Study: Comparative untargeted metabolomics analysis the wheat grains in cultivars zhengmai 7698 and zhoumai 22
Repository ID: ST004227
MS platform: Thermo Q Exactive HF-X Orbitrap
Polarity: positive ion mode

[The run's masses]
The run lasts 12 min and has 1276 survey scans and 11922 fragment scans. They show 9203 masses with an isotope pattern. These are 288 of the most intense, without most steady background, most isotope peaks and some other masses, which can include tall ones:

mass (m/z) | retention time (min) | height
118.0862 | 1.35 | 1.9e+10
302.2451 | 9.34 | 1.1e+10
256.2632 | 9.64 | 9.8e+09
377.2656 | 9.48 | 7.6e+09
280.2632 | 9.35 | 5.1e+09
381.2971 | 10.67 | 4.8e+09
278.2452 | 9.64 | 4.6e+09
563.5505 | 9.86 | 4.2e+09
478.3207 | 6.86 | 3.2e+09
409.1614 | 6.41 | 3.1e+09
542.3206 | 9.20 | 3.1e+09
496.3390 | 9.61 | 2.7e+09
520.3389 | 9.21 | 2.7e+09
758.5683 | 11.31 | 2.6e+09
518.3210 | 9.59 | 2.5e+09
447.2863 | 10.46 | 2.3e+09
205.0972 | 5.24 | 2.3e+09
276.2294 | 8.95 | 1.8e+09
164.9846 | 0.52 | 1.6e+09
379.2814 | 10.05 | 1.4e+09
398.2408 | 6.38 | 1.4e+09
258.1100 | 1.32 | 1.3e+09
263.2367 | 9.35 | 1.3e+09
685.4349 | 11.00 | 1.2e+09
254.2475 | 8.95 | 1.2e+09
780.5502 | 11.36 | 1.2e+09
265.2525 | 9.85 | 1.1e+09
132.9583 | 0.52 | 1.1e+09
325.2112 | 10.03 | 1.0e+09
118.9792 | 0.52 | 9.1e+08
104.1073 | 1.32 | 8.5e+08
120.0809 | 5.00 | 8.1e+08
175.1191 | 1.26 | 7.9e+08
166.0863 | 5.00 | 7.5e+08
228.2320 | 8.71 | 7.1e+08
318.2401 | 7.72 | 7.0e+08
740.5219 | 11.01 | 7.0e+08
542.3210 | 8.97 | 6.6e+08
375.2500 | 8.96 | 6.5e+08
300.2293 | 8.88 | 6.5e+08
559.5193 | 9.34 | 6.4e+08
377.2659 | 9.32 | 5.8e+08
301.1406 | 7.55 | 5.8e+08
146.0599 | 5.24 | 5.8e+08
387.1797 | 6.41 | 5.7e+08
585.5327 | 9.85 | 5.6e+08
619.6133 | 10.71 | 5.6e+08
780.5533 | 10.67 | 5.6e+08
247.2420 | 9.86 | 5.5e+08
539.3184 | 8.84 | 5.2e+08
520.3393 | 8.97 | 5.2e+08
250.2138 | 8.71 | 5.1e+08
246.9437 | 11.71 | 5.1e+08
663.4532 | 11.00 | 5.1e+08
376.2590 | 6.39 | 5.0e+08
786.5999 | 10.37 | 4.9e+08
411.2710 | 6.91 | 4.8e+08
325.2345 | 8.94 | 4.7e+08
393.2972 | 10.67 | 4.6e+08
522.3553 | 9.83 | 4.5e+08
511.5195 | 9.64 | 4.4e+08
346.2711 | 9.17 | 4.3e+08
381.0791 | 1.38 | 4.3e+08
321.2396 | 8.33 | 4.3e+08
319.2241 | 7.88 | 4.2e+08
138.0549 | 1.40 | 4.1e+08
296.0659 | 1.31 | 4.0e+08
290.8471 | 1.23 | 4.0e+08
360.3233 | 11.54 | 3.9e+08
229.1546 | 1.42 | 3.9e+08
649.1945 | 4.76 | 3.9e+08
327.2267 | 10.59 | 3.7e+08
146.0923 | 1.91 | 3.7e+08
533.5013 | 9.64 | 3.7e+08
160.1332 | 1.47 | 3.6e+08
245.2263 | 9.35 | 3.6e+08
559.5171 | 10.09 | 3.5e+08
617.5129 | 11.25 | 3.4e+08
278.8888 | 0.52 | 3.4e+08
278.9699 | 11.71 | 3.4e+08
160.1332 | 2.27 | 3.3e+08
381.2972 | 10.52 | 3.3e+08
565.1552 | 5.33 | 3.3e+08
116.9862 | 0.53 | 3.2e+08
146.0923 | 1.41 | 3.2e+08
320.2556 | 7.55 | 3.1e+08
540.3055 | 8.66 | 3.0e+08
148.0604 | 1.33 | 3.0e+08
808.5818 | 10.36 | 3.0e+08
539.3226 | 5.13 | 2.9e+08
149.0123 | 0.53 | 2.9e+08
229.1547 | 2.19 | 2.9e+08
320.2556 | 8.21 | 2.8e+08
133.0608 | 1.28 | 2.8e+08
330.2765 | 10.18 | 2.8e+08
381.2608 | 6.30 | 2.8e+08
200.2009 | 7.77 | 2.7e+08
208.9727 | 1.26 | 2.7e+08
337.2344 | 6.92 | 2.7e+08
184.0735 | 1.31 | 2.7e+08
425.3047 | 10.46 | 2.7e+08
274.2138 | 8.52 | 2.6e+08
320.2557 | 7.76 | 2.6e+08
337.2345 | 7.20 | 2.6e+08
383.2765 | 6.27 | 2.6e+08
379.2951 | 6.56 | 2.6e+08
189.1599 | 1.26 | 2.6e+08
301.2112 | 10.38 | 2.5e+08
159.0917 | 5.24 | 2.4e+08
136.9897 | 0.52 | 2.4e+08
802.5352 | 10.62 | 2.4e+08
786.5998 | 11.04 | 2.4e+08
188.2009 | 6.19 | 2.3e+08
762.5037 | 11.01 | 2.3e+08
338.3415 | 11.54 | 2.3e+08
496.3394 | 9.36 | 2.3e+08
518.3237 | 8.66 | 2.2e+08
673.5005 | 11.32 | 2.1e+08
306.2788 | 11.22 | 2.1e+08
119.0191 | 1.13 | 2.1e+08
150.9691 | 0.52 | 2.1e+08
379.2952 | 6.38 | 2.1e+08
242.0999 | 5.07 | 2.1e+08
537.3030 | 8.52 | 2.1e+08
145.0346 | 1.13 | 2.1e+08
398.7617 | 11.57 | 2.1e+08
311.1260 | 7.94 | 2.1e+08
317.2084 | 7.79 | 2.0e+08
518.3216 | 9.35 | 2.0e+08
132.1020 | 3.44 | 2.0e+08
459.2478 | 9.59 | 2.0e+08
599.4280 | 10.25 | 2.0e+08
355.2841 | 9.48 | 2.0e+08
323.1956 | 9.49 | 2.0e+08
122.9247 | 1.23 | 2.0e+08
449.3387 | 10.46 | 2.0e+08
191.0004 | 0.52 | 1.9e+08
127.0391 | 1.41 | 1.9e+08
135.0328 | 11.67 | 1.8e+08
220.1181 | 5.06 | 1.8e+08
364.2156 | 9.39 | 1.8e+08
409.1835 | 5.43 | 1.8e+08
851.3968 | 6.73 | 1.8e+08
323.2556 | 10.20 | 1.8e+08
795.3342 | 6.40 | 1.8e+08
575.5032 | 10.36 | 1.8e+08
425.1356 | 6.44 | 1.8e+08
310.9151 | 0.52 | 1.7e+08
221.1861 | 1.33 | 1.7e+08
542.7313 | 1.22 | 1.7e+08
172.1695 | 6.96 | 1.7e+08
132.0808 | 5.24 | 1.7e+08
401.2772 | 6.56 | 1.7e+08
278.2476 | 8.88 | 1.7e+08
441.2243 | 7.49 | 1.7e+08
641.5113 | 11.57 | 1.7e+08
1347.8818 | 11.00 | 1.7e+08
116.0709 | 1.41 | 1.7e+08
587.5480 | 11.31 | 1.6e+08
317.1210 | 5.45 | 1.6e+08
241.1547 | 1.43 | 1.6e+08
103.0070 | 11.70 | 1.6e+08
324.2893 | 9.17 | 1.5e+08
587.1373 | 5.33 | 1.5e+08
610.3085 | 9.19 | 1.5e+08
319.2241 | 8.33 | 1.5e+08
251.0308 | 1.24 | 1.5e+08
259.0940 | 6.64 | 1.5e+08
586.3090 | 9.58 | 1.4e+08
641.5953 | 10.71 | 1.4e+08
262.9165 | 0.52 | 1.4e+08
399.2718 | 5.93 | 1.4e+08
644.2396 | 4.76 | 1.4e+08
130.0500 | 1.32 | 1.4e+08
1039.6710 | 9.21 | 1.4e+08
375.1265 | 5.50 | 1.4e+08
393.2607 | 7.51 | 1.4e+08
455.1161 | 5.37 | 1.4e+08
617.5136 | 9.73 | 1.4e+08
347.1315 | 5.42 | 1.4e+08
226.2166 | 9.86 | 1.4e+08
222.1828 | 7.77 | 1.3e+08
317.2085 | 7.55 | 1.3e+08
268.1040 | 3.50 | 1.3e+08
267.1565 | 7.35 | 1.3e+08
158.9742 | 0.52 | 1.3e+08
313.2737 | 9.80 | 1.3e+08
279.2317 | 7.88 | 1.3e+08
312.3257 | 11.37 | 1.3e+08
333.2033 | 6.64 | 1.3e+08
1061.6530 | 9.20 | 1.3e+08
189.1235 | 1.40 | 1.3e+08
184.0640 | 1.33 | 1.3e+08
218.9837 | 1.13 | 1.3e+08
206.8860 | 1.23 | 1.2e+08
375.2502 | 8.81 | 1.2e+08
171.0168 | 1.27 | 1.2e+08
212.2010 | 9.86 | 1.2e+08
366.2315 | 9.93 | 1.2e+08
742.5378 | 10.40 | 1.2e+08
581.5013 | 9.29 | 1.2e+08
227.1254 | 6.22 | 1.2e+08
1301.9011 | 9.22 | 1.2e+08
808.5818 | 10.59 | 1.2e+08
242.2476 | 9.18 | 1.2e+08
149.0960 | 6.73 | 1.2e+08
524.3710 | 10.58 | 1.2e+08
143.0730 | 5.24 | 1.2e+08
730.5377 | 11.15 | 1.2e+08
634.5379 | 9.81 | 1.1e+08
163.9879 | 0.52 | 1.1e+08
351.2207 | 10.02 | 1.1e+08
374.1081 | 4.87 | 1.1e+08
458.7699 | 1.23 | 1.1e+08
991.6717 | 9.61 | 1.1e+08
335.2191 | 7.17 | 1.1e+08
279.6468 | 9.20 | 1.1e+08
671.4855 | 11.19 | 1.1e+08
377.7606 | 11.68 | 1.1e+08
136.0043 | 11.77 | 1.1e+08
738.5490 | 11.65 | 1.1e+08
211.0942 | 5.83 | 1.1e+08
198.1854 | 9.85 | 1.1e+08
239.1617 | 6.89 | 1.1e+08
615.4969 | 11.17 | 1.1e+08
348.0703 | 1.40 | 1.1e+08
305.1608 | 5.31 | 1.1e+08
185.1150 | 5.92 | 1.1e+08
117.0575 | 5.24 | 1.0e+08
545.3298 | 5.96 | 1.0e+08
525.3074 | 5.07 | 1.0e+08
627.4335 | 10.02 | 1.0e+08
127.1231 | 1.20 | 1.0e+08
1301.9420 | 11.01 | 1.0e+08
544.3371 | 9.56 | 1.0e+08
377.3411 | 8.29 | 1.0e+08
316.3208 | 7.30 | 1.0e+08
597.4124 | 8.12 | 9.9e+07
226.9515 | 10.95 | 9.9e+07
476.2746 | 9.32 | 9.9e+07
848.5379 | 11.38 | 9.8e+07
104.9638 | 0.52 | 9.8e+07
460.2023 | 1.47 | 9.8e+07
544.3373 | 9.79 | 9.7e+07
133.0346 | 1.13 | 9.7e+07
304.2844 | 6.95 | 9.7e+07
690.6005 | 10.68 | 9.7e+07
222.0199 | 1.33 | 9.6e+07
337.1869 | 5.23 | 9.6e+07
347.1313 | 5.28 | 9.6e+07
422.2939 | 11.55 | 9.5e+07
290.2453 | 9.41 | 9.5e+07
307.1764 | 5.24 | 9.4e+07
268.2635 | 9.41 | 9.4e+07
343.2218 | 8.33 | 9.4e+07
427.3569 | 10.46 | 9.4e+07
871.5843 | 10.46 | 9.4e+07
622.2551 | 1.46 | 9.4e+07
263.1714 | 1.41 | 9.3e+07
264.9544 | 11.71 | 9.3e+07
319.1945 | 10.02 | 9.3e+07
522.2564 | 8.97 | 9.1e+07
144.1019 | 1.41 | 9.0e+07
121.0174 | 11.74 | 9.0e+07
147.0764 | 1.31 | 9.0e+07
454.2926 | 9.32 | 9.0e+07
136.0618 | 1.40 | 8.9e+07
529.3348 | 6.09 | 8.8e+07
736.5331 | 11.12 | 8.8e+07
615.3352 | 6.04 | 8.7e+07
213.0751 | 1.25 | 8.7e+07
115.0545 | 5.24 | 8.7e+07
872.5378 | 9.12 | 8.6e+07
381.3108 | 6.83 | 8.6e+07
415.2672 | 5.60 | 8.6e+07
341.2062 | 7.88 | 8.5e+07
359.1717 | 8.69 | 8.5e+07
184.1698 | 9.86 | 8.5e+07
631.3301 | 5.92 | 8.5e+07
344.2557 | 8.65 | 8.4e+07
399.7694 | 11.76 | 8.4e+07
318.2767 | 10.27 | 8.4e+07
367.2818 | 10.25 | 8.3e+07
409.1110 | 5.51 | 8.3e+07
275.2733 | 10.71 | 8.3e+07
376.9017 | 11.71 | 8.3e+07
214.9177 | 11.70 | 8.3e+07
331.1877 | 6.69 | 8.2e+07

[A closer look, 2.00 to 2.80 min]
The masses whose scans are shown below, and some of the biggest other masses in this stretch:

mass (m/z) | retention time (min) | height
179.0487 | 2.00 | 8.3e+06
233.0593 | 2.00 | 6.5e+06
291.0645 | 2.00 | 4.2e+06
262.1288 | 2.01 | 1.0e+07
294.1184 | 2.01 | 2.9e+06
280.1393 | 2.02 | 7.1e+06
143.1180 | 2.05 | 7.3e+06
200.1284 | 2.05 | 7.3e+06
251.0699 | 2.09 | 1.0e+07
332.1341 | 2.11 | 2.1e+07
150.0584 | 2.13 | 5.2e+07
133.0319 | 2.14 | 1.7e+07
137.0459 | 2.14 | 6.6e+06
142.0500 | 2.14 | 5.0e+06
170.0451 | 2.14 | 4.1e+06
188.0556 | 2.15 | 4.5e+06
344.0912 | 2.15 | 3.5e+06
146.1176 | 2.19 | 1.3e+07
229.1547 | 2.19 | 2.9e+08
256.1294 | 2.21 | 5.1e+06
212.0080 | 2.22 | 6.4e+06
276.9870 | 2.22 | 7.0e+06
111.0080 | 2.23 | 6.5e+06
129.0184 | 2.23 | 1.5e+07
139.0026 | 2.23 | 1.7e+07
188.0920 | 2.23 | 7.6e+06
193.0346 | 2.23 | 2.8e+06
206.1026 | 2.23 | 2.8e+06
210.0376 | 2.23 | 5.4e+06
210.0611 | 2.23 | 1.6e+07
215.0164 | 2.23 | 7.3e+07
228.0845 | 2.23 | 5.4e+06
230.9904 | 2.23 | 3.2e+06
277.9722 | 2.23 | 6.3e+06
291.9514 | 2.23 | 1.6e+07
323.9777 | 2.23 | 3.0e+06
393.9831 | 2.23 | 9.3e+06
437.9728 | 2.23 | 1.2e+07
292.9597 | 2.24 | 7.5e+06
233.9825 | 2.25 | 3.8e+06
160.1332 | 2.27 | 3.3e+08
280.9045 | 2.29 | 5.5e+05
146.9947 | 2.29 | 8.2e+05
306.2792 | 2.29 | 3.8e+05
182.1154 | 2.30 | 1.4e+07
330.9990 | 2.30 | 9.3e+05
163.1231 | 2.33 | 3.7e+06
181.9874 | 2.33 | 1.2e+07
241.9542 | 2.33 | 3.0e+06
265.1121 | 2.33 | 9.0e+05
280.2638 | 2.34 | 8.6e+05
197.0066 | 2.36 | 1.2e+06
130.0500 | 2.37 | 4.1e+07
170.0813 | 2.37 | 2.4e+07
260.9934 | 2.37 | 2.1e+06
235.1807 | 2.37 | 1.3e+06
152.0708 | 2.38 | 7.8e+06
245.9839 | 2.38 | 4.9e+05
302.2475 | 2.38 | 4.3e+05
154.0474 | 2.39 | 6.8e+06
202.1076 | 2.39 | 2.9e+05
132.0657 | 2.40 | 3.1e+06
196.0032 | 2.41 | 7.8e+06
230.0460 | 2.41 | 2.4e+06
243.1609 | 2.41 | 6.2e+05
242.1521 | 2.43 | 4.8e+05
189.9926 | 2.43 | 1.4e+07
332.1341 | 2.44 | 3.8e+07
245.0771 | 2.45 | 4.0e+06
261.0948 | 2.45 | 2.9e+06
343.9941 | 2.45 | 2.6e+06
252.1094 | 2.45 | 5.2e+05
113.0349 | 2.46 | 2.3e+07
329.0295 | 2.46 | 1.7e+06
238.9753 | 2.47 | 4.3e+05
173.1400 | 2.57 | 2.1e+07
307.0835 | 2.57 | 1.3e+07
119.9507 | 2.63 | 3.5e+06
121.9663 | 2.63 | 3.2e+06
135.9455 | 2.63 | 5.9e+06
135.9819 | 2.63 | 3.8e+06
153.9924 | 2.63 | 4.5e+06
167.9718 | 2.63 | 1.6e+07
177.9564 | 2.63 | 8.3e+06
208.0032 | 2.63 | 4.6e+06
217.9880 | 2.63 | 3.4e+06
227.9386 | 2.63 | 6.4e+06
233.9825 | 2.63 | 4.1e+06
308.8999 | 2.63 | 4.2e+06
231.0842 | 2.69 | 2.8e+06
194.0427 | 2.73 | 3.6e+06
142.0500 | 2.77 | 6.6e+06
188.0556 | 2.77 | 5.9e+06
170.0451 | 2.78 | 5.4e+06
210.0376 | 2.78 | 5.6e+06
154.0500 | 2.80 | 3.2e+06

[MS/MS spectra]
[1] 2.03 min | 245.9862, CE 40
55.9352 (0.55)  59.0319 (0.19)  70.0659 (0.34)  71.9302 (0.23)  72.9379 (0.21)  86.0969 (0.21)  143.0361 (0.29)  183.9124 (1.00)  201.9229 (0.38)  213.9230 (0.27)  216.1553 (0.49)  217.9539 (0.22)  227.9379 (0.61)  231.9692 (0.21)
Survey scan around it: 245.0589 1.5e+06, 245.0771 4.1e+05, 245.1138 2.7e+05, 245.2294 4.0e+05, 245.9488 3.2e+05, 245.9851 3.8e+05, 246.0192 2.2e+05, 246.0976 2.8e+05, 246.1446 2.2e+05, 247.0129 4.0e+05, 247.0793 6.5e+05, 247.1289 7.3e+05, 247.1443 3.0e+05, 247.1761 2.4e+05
Reads as inorganic or metal-containing ion. The spectrum may be mixed.

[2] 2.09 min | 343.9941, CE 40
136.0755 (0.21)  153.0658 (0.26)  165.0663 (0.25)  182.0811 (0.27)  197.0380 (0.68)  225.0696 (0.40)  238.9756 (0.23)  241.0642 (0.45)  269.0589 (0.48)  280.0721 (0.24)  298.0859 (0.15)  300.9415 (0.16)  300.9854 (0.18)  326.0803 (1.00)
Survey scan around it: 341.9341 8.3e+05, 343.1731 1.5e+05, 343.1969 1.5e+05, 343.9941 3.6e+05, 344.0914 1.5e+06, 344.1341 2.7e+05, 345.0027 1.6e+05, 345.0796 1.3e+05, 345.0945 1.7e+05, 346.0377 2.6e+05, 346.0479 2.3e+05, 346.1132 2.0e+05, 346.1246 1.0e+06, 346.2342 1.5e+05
Formula: undetermined. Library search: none. The spectrum may be mixed.

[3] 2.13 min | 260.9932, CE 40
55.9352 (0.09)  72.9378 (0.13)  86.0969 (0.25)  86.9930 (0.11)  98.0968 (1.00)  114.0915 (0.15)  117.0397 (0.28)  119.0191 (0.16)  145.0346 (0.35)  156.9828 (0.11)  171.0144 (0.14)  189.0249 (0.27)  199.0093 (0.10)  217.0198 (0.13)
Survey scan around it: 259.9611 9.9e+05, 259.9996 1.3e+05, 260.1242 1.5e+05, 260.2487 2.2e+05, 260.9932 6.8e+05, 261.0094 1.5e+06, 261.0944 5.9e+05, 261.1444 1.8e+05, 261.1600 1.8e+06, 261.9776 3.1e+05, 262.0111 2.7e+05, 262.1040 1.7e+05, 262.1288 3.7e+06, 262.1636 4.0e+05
Formula: undetermined. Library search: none. The spectrum may be mixed.

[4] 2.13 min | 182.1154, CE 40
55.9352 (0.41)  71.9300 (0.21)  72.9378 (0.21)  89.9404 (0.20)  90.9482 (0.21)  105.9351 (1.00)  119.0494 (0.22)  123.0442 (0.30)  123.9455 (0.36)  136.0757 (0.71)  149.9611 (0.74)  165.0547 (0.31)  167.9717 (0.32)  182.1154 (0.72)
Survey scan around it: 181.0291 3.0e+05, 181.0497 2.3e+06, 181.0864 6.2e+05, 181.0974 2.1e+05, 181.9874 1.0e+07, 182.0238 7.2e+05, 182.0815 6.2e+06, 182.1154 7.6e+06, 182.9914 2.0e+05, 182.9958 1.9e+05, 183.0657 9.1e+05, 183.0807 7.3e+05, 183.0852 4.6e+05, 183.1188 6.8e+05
Composition C8H17NNaO2+; not identified further. This ion alone may not settle the call. Some main peaks are unassigned, so the spectrum may be mixed. The spectrum may be mixed.

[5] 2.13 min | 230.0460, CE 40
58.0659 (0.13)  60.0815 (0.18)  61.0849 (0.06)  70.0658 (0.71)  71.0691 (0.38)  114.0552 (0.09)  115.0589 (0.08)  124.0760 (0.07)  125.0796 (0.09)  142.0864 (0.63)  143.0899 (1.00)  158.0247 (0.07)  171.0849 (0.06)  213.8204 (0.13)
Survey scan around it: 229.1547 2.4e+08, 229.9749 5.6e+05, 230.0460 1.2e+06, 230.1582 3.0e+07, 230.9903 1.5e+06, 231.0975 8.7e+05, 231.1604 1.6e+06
Formula: undetermined. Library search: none. The spectrum may be mixed.

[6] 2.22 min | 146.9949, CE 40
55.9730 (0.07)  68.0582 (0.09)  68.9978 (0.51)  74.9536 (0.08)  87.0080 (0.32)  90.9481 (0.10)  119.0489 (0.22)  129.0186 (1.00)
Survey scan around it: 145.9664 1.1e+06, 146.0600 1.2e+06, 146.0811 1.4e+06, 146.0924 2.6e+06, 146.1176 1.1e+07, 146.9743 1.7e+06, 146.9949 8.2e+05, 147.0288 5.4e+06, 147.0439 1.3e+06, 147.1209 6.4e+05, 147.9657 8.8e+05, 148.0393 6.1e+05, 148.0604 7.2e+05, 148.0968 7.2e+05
Formula: undetermined. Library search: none. The spectrum may be mixed.

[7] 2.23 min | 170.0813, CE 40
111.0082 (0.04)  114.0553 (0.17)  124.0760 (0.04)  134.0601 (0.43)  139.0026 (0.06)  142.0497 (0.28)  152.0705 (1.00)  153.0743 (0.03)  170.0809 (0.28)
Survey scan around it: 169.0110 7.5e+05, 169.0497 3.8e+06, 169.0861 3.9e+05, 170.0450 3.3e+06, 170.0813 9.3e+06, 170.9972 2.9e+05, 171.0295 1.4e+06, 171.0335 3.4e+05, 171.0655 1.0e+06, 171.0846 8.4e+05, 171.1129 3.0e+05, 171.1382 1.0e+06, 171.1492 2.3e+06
Likely pyridoxine, Cc1ncc(CO)c(CO)c1O (C8H11NO3, [M+H]+).
Ranked candidates for C8H11NO3 [M+H]+: pyridoxine, Cc1ncc(CO)c(CO)c1O: 0.86 | other: 0.14
Peaks: m/z 170.0809 precursor | m/z 152.0705 C8H10NO2+ (loss of H2O) | m/z 142.0497 C6H8NO3+ (loss of C2H4) | m/z 134.0601 C8H8NO+ (loss of 2 H2O) | m/z 124.0760 C7H10NO+ (loss of CH2O2) | m/z 114.0553 C5H8NO2+ (loss of C3H4O) | m/z 111.0082 C5H3O3+ (loss of C3H9N)

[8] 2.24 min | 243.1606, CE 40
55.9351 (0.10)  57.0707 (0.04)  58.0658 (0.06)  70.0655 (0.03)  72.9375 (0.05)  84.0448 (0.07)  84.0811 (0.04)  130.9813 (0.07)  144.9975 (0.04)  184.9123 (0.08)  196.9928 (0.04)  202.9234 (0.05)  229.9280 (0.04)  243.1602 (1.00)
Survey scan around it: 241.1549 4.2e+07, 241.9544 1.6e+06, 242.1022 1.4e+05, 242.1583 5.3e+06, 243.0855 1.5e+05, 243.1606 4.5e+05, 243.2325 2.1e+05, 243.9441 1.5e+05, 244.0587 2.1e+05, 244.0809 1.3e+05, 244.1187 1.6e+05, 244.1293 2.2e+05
Fragments with one fitting formula: 84.0811 C5H10N+, 70.0655 C4H8N+, 58.0658 C3H8N+, 57.0707 C4H9+. Possible markers: 84.0811 (lysine or pipecolate immonium), 70.0655 (proline immonium). Formula: undetermined. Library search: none.

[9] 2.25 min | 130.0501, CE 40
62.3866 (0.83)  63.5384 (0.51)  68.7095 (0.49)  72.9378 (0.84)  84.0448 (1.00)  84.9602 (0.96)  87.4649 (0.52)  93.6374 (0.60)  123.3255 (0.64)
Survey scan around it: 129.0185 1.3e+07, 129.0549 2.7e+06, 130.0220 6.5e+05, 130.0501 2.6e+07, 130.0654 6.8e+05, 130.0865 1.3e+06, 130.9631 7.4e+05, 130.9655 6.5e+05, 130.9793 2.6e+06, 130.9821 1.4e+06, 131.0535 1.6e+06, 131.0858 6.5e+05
Composition C5H8NO3+; not identified further. Some main peaks are unassigned, so the spectrum may be mixed.

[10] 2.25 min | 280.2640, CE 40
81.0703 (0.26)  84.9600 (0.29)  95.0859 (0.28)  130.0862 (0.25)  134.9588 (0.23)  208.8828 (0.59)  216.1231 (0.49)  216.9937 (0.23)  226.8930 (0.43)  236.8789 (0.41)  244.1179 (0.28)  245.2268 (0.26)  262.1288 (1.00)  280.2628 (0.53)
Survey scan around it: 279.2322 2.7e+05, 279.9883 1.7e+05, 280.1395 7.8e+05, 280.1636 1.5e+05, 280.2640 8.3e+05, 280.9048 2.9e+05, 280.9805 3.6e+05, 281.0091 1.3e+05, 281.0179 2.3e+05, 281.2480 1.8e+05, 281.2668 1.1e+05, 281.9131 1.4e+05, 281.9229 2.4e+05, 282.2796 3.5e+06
Fragments with one fitting formula: 95.0859 C7H11+, 81.0703 C6H9+. Formula: undetermined. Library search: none. The spectrum may be mixed.

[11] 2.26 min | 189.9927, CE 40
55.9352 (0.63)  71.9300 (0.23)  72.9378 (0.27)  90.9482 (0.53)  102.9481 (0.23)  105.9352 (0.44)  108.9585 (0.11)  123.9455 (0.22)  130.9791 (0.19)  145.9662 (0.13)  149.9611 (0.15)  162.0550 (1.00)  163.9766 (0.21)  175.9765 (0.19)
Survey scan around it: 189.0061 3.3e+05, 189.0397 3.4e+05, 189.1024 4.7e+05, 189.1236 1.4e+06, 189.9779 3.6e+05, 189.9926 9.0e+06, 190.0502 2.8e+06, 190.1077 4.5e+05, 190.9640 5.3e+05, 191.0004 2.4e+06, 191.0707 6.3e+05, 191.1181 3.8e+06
Reads as inorganic or metal-containing ion.

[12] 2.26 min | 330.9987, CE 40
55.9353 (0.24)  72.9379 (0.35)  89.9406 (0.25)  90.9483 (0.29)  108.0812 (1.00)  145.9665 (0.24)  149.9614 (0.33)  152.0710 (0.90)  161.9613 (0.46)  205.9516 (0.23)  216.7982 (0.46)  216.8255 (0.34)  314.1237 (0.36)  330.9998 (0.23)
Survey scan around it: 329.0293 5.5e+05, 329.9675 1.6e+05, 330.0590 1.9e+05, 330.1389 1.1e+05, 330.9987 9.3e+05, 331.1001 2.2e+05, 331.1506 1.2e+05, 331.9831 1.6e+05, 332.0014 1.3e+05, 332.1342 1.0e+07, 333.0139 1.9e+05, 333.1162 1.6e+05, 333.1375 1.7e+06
Reads as iron adduct ion (FeC10H13NO8+).

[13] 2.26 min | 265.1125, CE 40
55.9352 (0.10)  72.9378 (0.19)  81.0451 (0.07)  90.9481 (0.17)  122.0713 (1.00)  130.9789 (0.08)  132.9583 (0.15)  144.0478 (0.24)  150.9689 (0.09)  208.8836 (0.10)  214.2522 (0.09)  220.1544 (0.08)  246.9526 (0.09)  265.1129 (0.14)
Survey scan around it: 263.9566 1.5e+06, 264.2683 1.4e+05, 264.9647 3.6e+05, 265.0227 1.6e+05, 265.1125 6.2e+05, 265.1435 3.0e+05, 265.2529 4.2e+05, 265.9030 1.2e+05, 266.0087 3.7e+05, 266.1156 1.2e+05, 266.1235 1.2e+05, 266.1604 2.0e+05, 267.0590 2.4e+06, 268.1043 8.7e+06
Best ion formula, uncertain: C12H17N4OS+. The spectrum may be mixed.
Peaks: m/z 265.1129 precursor | m/z 144.0478 C6H10NOS+ (loss of C6H7N3) | m/z 122.0713 C6H8N3+ (loss of C6H9NOS) | m/z 81.0451 C4H5N2+ (loss of C8H12N2OS)

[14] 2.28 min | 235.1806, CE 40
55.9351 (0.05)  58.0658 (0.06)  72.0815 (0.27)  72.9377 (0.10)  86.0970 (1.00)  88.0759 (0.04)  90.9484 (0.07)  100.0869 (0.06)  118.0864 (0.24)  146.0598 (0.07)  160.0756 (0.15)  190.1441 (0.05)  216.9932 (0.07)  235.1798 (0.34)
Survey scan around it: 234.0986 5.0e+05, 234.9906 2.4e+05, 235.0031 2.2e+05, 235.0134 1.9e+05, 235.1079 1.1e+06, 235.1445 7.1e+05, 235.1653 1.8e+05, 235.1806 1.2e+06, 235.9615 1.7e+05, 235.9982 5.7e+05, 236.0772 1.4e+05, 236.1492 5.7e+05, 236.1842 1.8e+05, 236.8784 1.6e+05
Ion C14H23N2O+, likely [M+H]+ of C14H22N2O; structure open. Class: Carboxylic acids and derivatives. The spectrum may be mixed.
Peaks: m/z 235.1798 precursor | m/z 88.0759 C4H10NO+ (loss of C10H13N) | m/z 86.0970 C5H12N+ (loss of C9H11NO) | m/z 72.0815 C4H10N+ (loss of C10H13NO) | m/z 58.0658 C3H8N+ (loss of C11H15NO)

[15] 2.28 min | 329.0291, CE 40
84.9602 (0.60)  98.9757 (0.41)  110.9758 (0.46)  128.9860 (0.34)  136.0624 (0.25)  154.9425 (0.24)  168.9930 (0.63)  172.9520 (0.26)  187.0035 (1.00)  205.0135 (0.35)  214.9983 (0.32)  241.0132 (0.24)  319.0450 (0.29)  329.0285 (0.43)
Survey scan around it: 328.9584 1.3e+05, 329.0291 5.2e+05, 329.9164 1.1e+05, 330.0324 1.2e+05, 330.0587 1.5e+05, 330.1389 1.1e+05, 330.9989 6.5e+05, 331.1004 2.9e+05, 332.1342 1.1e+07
Reads as calcium adduct ion (CaC10H13N2O8+).

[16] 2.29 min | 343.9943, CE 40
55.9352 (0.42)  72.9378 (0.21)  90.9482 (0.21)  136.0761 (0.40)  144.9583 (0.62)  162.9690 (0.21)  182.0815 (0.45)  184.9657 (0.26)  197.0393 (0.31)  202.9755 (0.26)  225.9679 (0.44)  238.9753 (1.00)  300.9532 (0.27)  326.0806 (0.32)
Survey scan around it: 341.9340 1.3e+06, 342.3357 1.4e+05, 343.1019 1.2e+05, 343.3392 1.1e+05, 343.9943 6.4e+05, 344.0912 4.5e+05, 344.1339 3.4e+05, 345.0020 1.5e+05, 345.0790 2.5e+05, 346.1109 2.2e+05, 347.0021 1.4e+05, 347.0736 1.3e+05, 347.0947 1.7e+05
Reads as iron adduct ion (FeC10H12N2O8+). The spectrum may be mixed.

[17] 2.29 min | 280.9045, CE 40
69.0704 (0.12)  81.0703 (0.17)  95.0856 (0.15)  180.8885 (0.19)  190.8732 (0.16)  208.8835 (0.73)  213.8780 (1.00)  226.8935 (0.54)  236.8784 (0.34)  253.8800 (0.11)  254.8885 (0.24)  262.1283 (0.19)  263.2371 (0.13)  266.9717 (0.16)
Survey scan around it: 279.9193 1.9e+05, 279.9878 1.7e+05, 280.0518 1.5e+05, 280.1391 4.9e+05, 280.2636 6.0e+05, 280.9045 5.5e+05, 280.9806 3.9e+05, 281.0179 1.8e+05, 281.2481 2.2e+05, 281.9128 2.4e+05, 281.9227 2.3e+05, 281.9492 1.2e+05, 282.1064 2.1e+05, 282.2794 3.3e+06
Reads as inorganic or metal-containing ion. The spectrum may be mixed.

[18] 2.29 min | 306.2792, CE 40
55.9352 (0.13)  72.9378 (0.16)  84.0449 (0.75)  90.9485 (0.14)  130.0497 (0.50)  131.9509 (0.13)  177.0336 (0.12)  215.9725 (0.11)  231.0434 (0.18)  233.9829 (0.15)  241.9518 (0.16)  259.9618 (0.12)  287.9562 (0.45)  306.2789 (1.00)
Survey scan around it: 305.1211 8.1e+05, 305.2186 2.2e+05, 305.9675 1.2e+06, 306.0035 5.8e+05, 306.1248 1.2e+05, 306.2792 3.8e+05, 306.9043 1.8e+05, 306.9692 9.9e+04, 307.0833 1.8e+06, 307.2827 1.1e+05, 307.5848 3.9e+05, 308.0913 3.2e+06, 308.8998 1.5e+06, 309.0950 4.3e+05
Fragments with one fitting formula: 84.0449 C4H6NO+. Possible markers: 84.0449 (glutamate or glutamine fragment). Formula: undetermined. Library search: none. The spectrum may be mixed.

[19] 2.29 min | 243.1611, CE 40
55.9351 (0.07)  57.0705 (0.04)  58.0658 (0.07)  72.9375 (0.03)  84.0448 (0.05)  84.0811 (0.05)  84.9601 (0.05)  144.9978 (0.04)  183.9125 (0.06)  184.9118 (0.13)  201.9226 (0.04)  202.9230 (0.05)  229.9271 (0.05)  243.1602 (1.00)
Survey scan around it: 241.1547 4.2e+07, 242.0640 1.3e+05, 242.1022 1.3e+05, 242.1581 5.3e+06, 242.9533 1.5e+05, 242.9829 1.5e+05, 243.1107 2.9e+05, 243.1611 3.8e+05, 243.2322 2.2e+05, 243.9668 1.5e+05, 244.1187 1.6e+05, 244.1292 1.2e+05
Fragments with one fitting formula: 84.0811 C5H10N+, 58.0658 C3H8N+, 57.0705 C4H9+. Possible markers: 84.0811 (lysine or pipecolate immonium). Formula: undetermined. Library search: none. The spectrum may be mixed.

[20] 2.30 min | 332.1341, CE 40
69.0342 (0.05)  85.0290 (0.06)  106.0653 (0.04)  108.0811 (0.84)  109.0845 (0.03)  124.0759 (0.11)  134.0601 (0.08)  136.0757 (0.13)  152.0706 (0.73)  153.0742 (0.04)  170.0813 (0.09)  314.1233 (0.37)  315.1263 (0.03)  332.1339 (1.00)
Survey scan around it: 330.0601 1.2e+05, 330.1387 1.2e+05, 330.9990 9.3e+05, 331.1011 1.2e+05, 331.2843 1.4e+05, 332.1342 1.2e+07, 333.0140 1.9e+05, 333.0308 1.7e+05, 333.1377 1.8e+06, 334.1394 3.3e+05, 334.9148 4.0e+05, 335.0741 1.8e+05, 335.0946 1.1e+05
[M+H]+ of C14H21NO8; a weak lead is Pyridoxine + O-Hex, Cc1ncc(COC2OC(CO)C(O)C(O)C2O)c(CO)c1O or something close to it.
Ranked candidates for C14H21NO8 [M+H]+: Pyridoxine + O-Hex, Cc1ncc(COC2OC(CO)C(O)C(O)C2O)c(CO)c1O: 0.24 | Cc1ncc(COCC2OC(O)C(O)C(O)C2O)c(CO)c1O: 0.06 | Cc1ncc(COC2(CO)OC(CO)C(O)C2O)c(CO)c1O: 0.04 | other: 0.66
Peaks: m/z 332.1339 precursor | m/z 314.1233 C14H20NO7+ (loss of H2O) | m/z 170.0813 C8H12NO3+ (loss of C6H10O5) | m/z 152.0706 C8H10NO2+ (loss of C6H12O6) | m/z 136.0757 C8H10NO+ (loss of C6H12O7) | m/z 134.0601 C8H8NO+ (loss of C6H14O7) | m/z 124.0759 C7H10NO+ | m/z 108.0811 C7H10N+ | m/z 106.0653 C7H8N+ | m/z 85.0290 C4H5O2+ | m/z 69.0342 C4H5O+

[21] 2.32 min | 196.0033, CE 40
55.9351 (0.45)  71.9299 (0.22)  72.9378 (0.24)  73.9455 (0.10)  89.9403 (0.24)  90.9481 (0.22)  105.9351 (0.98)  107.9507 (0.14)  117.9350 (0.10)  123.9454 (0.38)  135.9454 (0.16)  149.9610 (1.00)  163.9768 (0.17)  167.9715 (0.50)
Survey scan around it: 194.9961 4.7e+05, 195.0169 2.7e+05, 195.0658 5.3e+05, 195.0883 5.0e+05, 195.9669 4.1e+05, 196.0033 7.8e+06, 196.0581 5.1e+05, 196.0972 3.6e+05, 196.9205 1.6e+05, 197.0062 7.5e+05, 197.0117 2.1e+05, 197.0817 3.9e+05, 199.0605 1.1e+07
Reads as inorganic or metal-containing ion.

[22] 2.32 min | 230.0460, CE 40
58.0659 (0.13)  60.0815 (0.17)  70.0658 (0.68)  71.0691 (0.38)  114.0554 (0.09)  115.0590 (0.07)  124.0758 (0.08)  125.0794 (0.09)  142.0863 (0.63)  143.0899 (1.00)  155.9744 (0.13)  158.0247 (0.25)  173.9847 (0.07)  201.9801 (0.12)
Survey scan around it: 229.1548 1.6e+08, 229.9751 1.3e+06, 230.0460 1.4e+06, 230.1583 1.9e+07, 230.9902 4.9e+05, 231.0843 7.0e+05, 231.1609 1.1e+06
Formula: undetermined. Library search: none. The spectrum may be mixed.

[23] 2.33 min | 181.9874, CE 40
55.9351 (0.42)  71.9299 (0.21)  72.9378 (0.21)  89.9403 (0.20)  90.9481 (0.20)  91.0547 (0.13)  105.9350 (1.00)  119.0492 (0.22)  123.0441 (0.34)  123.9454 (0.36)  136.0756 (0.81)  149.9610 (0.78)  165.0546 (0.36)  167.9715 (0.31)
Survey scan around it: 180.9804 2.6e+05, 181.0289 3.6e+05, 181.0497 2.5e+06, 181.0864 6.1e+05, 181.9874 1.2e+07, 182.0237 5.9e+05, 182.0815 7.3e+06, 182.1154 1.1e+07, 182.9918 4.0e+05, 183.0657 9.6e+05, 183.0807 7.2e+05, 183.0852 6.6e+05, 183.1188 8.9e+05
Reads as inorganic or metal-containing ion. The spectrum may be mixed.

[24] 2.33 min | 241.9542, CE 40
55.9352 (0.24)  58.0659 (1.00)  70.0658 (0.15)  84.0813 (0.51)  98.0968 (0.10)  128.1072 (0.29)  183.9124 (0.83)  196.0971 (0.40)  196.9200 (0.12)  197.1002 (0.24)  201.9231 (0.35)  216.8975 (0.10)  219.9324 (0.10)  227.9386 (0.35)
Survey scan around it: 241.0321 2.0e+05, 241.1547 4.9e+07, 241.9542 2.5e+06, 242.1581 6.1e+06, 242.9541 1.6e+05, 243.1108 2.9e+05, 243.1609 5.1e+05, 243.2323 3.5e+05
Reads as iron adduct ion (FeC4H10O6S+). The spectrum may be mixed.

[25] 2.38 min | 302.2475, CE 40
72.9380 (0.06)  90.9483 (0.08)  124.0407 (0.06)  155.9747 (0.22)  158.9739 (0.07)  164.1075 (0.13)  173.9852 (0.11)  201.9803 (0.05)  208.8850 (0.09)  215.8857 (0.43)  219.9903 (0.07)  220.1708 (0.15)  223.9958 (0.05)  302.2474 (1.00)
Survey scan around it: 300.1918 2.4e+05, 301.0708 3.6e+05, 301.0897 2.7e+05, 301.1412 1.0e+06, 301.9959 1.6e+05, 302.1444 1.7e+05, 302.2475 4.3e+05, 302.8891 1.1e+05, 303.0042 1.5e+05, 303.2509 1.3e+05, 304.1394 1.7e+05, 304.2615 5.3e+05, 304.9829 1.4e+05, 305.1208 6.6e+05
Best ion formula, uncertain: C20H32NO+. This scan alone may not settle the call. The spectrum may be mixed.

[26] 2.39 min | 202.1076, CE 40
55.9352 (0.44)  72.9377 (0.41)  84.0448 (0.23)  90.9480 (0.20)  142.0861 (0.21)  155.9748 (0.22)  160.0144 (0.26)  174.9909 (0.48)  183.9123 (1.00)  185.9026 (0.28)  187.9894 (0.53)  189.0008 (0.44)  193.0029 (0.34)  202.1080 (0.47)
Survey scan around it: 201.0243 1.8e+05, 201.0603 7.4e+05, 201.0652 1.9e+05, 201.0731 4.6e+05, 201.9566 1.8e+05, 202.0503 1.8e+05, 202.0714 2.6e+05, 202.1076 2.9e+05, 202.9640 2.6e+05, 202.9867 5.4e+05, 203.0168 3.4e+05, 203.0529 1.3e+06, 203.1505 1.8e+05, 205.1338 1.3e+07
Best ion formula, uncertain: C9H16NO4+. This spectrum alone may not be enough to confirm it. Some main peaks are unassigned, so the spectrum may be mixed. The spectrum may be mixed.

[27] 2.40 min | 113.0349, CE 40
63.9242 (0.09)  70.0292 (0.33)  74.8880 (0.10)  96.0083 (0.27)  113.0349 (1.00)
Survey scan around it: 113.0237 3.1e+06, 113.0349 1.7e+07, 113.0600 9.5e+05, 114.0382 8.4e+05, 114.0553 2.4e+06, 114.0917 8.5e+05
Ion C4H5N2O2+, likely [M+H]+ of C4H4N2O2; structure open.
Ranked candidates for C4H4N2O2 [M+H]+: Uracil, O=c1cc[nH]c(=O)[nH]1: 0.36 | other: 0.64
Peaks: m/z 113.0349 precursor | m/z 96.0083 C4H2NO2+ (loss of NH3) | m/z 70.0292 C3H4NO+ (loss of HNCO)

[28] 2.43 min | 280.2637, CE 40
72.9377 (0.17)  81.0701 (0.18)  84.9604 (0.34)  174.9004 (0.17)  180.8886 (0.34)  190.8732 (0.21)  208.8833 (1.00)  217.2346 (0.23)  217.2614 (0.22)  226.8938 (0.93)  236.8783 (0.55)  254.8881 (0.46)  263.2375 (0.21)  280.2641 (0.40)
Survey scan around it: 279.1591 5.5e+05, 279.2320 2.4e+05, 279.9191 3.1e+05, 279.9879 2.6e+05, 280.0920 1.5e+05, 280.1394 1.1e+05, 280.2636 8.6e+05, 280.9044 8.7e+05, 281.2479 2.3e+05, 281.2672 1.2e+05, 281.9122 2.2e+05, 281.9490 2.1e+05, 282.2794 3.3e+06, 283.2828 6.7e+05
Fragments with one fitting formula: 81.0701 C6H9+. Formula: undetermined. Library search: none. The spectrum may be mixed.

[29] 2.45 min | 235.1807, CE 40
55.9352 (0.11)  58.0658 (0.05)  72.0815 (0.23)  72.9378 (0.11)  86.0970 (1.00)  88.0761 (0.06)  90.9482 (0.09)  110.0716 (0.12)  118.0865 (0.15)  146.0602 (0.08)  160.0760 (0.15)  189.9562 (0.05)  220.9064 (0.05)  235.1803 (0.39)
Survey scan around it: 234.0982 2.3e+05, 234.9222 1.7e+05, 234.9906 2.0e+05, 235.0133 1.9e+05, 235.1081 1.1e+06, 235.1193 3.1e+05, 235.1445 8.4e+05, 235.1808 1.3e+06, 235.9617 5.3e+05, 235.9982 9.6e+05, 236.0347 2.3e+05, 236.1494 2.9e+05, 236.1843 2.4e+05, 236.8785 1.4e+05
Ion C14H23N2O+, likely [M+H]+ of C14H22N2O; structure open. The spectrum may be mixed.
Peaks: m/z 235.1803 precursor | m/z 88.0761 C4H10NO+ (loss of C10H13N) | m/z 86.0970 C5H12N+ (loss of C9H11NO) | m/z 72.0815 C4H10N+ (loss of C10H13NO) | m/z 58.0658 C3H8N+ (loss of C11H15NO)

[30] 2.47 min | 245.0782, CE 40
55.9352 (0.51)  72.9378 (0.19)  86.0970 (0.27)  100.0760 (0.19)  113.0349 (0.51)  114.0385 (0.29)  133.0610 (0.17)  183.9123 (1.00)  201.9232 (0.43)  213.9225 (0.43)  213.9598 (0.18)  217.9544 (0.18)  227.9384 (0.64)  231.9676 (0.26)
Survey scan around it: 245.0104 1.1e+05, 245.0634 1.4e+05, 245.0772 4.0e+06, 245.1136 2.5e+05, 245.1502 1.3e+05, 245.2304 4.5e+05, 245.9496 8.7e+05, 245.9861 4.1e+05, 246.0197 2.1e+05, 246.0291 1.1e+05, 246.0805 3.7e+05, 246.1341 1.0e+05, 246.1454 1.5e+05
Fragments with one fitting formula: 113.0349 C4H5N2O2+, 100.0760 C5H10NO+, 86.0970 C5H12N+. Possible markers: 86.0970 (leucine or isoleucine immonium). Formula: undetermined. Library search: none.

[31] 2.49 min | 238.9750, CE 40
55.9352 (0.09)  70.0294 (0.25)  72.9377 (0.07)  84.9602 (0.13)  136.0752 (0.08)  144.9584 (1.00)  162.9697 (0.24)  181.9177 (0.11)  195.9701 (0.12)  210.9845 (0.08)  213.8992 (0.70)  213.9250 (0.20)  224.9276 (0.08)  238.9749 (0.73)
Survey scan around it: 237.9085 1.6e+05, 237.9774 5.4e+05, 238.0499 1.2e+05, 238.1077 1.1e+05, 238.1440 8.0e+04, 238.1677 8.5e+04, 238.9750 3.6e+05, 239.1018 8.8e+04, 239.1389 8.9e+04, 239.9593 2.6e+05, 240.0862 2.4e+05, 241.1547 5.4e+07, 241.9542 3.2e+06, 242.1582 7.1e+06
Reads as inorganic or metal-containing ion.

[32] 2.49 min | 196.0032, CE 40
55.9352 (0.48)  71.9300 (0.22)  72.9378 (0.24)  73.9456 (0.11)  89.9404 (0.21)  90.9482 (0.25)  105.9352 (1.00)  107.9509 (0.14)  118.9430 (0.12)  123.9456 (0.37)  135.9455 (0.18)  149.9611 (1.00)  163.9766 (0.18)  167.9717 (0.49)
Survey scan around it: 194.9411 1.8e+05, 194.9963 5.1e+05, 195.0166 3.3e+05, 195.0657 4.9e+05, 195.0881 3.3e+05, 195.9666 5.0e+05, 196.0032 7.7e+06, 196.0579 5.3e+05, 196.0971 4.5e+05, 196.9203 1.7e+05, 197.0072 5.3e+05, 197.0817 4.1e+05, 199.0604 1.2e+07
Reads as inorganic or metal-containing ion.

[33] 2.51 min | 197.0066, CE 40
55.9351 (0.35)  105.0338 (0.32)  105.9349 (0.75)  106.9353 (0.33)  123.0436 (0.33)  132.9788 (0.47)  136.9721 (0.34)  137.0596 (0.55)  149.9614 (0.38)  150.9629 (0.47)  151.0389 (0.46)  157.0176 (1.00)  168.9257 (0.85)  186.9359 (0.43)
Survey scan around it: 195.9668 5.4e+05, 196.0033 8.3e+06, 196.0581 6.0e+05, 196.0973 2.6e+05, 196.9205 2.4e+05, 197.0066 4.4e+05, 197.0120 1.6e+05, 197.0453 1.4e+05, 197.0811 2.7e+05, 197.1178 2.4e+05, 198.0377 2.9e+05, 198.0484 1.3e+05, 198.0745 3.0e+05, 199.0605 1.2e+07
Formula: undetermined. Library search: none. The spectrum may be mixed.

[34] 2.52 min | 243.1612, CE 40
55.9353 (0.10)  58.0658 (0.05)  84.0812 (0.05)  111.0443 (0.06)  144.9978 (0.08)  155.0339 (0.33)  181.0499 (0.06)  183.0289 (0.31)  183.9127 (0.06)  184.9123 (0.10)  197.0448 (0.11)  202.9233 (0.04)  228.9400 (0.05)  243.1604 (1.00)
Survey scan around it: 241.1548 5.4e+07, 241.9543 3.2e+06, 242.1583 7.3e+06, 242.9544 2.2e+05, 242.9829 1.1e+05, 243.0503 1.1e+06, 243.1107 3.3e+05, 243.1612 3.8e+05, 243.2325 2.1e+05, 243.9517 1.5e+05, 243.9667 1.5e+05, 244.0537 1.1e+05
Best ion formula, uncertain: C12H21N2O3+. The selected precursor is its M+2 isotope peak. The spectrum may be mixed.

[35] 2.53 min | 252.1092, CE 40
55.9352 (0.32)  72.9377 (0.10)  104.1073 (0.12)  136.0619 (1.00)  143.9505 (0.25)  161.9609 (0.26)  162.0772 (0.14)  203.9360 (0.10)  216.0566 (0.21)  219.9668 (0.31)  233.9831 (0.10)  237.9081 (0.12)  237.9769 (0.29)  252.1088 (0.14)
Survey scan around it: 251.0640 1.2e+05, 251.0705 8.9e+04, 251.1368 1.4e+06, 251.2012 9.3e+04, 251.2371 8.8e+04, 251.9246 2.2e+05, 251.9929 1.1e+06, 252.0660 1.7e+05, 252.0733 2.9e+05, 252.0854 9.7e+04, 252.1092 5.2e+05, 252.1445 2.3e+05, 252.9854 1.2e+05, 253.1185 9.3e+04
Composition C10H14N5O3+; not identified further. This scan alone may not settle the call. The spectrum may be mixed.

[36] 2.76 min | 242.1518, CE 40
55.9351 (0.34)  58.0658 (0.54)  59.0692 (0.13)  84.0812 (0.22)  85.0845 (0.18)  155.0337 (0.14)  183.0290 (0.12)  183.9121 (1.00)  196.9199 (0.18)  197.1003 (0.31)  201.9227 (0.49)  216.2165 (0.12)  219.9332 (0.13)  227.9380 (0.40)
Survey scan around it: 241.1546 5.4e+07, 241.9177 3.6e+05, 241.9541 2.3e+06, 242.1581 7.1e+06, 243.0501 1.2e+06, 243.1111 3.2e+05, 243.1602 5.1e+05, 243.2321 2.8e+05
Fragments with one fitting formula: 84.0812 C5H10N+, 58.0658 C3H8N+. Possible markers: 84.0812 (lysine or pipecolate immonium). Formula: undetermined. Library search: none. The spectrum may be mixed.

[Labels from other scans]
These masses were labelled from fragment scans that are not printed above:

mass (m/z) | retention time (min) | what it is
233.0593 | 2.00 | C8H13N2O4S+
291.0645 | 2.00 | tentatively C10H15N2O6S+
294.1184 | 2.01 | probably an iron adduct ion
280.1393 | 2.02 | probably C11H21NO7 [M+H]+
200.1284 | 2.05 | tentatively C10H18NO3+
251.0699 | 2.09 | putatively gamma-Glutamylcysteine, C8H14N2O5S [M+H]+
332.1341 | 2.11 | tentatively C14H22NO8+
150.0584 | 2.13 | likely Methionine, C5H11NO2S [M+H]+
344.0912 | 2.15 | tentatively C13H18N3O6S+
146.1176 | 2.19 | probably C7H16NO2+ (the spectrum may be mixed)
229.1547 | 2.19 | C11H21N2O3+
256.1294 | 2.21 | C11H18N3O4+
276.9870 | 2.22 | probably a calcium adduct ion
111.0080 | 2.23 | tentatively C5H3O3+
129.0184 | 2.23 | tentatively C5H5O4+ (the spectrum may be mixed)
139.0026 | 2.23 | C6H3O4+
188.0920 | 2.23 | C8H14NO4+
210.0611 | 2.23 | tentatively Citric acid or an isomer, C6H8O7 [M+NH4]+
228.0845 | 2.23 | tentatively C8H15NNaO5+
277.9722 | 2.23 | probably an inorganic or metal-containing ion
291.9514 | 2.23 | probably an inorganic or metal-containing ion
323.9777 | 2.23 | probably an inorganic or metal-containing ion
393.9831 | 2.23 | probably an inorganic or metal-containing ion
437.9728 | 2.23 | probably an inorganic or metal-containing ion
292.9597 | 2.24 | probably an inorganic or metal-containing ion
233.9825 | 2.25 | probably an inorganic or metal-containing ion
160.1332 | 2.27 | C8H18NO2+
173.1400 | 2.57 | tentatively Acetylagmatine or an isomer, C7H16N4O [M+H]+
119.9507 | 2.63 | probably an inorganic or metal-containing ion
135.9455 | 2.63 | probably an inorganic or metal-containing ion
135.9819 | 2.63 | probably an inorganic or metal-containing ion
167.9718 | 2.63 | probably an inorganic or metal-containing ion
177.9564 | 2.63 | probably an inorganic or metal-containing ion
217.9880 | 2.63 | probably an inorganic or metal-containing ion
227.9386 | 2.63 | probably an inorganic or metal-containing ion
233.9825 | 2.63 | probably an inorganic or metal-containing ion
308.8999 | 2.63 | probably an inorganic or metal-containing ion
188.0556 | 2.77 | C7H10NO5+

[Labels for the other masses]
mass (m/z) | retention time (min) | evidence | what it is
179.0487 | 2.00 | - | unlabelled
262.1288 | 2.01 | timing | probably [M+H-H2O]+ of the molecule that gives 280.1393 (C11H21NO7)
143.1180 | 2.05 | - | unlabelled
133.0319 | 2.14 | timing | probably [M+H-NH3]+ of the molecule that gives 150.0584 (likely Methionine)
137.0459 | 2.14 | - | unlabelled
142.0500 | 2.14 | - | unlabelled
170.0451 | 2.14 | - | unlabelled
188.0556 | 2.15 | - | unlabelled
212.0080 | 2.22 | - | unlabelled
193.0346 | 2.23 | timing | probably [M+H]+ of the molecule that gives 210.0611 (tentatively Citric acid or an isomer)
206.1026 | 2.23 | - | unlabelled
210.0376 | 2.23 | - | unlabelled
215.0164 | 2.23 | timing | probably [M+Na]+ of the molecule that gives 210.0611 (tentatively Citric acid or an isomer)
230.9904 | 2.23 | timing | probably [M+K]+ of the molecule that gives 210.0611 (tentatively Citric acid or an isomer)
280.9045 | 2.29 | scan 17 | probably an inorganic or metal-containing ion
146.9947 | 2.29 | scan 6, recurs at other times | unlabelled (perhaps background, or a peak's tail)
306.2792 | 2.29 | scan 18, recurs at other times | unlabelled (perhaps background, or a peak's tail)
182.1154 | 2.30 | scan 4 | probably C8H17NNaO2+ (the spectrum may be mixed)
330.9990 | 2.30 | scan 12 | probably an iron adduct ion
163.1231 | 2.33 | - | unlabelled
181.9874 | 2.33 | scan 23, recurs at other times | probably an inorganic or metal-containing ion (perhaps background, or a peak's tail)
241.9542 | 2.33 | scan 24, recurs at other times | probably an iron adduct ion (perhaps background, or a peak's tail)
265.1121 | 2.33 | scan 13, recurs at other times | tentatively C12H17N4OS+ (the spectrum may be mixed) (perhaps background, or a peak's tail)
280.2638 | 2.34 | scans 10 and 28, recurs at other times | unlabelled (perhaps background, or a peak's tail)
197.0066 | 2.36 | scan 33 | unlabelled
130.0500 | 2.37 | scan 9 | probably C5H8NO3+ (the spectrum may be mixed)
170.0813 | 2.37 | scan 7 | likely pyridoxine, C8H11NO3 [M+H]+
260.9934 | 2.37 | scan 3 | unlabelled
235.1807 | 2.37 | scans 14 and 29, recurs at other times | probably C14H22N2O [M+H]+ (the spectrum may be mixed) (perhaps background, or a peak's tail)
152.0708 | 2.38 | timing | probably [M+H-H2O]+ of the molecule that gives 170.0813 (likely pyridoxine)
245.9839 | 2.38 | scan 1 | probably an inorganic or metal-containing ion
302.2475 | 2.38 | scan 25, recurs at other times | tentatively C20H32NO+ (the spectrum may be mixed) (perhaps background, or a peak's tail)
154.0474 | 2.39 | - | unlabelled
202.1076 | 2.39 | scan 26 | tentatively C9H16NO4+ (the spectrum may be mixed)
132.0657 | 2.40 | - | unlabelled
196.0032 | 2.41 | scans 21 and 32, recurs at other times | probably an inorganic or metal-containing ion (perhaps background, or a peak's tail)
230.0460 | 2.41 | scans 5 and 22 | unlabelled
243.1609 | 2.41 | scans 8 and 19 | unlabelled
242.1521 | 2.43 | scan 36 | unlabelled
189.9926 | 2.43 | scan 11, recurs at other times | probably an inorganic or metal-containing ion (perhaps background, or a peak's tail)
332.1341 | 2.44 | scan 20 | tentatively Pyridoxine + O-Hex or an isomer, C14H21NO8 [M+H]+
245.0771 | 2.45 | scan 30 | unlabelled
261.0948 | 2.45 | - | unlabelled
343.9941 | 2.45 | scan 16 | probably an iron adduct ion
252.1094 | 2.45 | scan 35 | probably C10H14N5O3+ (the spectrum may be mixed)
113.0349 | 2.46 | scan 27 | probably C4H4N2O2 [M+H]+
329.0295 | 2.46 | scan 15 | probably a calcium adduct ion
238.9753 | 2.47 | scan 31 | probably an inorganic or metal-containing ion
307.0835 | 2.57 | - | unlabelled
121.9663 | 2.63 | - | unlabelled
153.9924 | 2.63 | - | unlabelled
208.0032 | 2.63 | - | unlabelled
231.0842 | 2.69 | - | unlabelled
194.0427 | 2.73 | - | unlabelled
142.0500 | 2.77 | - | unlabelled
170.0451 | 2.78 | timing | probably [M+H-H2O]+ of the molecule that gives 188.0556 (C7H9NO5)
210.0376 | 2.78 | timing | probably [M+Na]+ of the molecule that gives 188.0556 (C7H9NO5)
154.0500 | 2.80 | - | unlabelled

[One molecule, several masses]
- At 2.02 min, 2 masses probably come from one molecule, C11H21NO7: 280.1393 [M+H]+ and 262.1288 [M+H-H2O]+.
- At 2.13 min, 2 masses probably come from one molecule, likely Methionine (C5H11NO2S): 150.0584 [M+H]+ and 133.0319 [M+H-NH3]+.
- At 2.23 min, 4 masses probably come from one molecule, tentatively Citric acid or an isomer (C6H8O7): 210.0611 [M+NH4]+, 193.0346 [M+H]+, 215.0164 [M+Na]+ and 230.9904 [M+K]+.
- At 2.37 min, 2 masses probably come from one molecule, likely pyridoxine (C8H11NO3): 170.0813 [M+H]+ and 152.0708 [M+H-H2O]+.
- At 2.77 min, 3 masses probably come from one molecule, C7H9NO5: 188.0556 [M+H]+, 210.0376 [M+Na]+ and 170.0451 [M+H-H2O]+.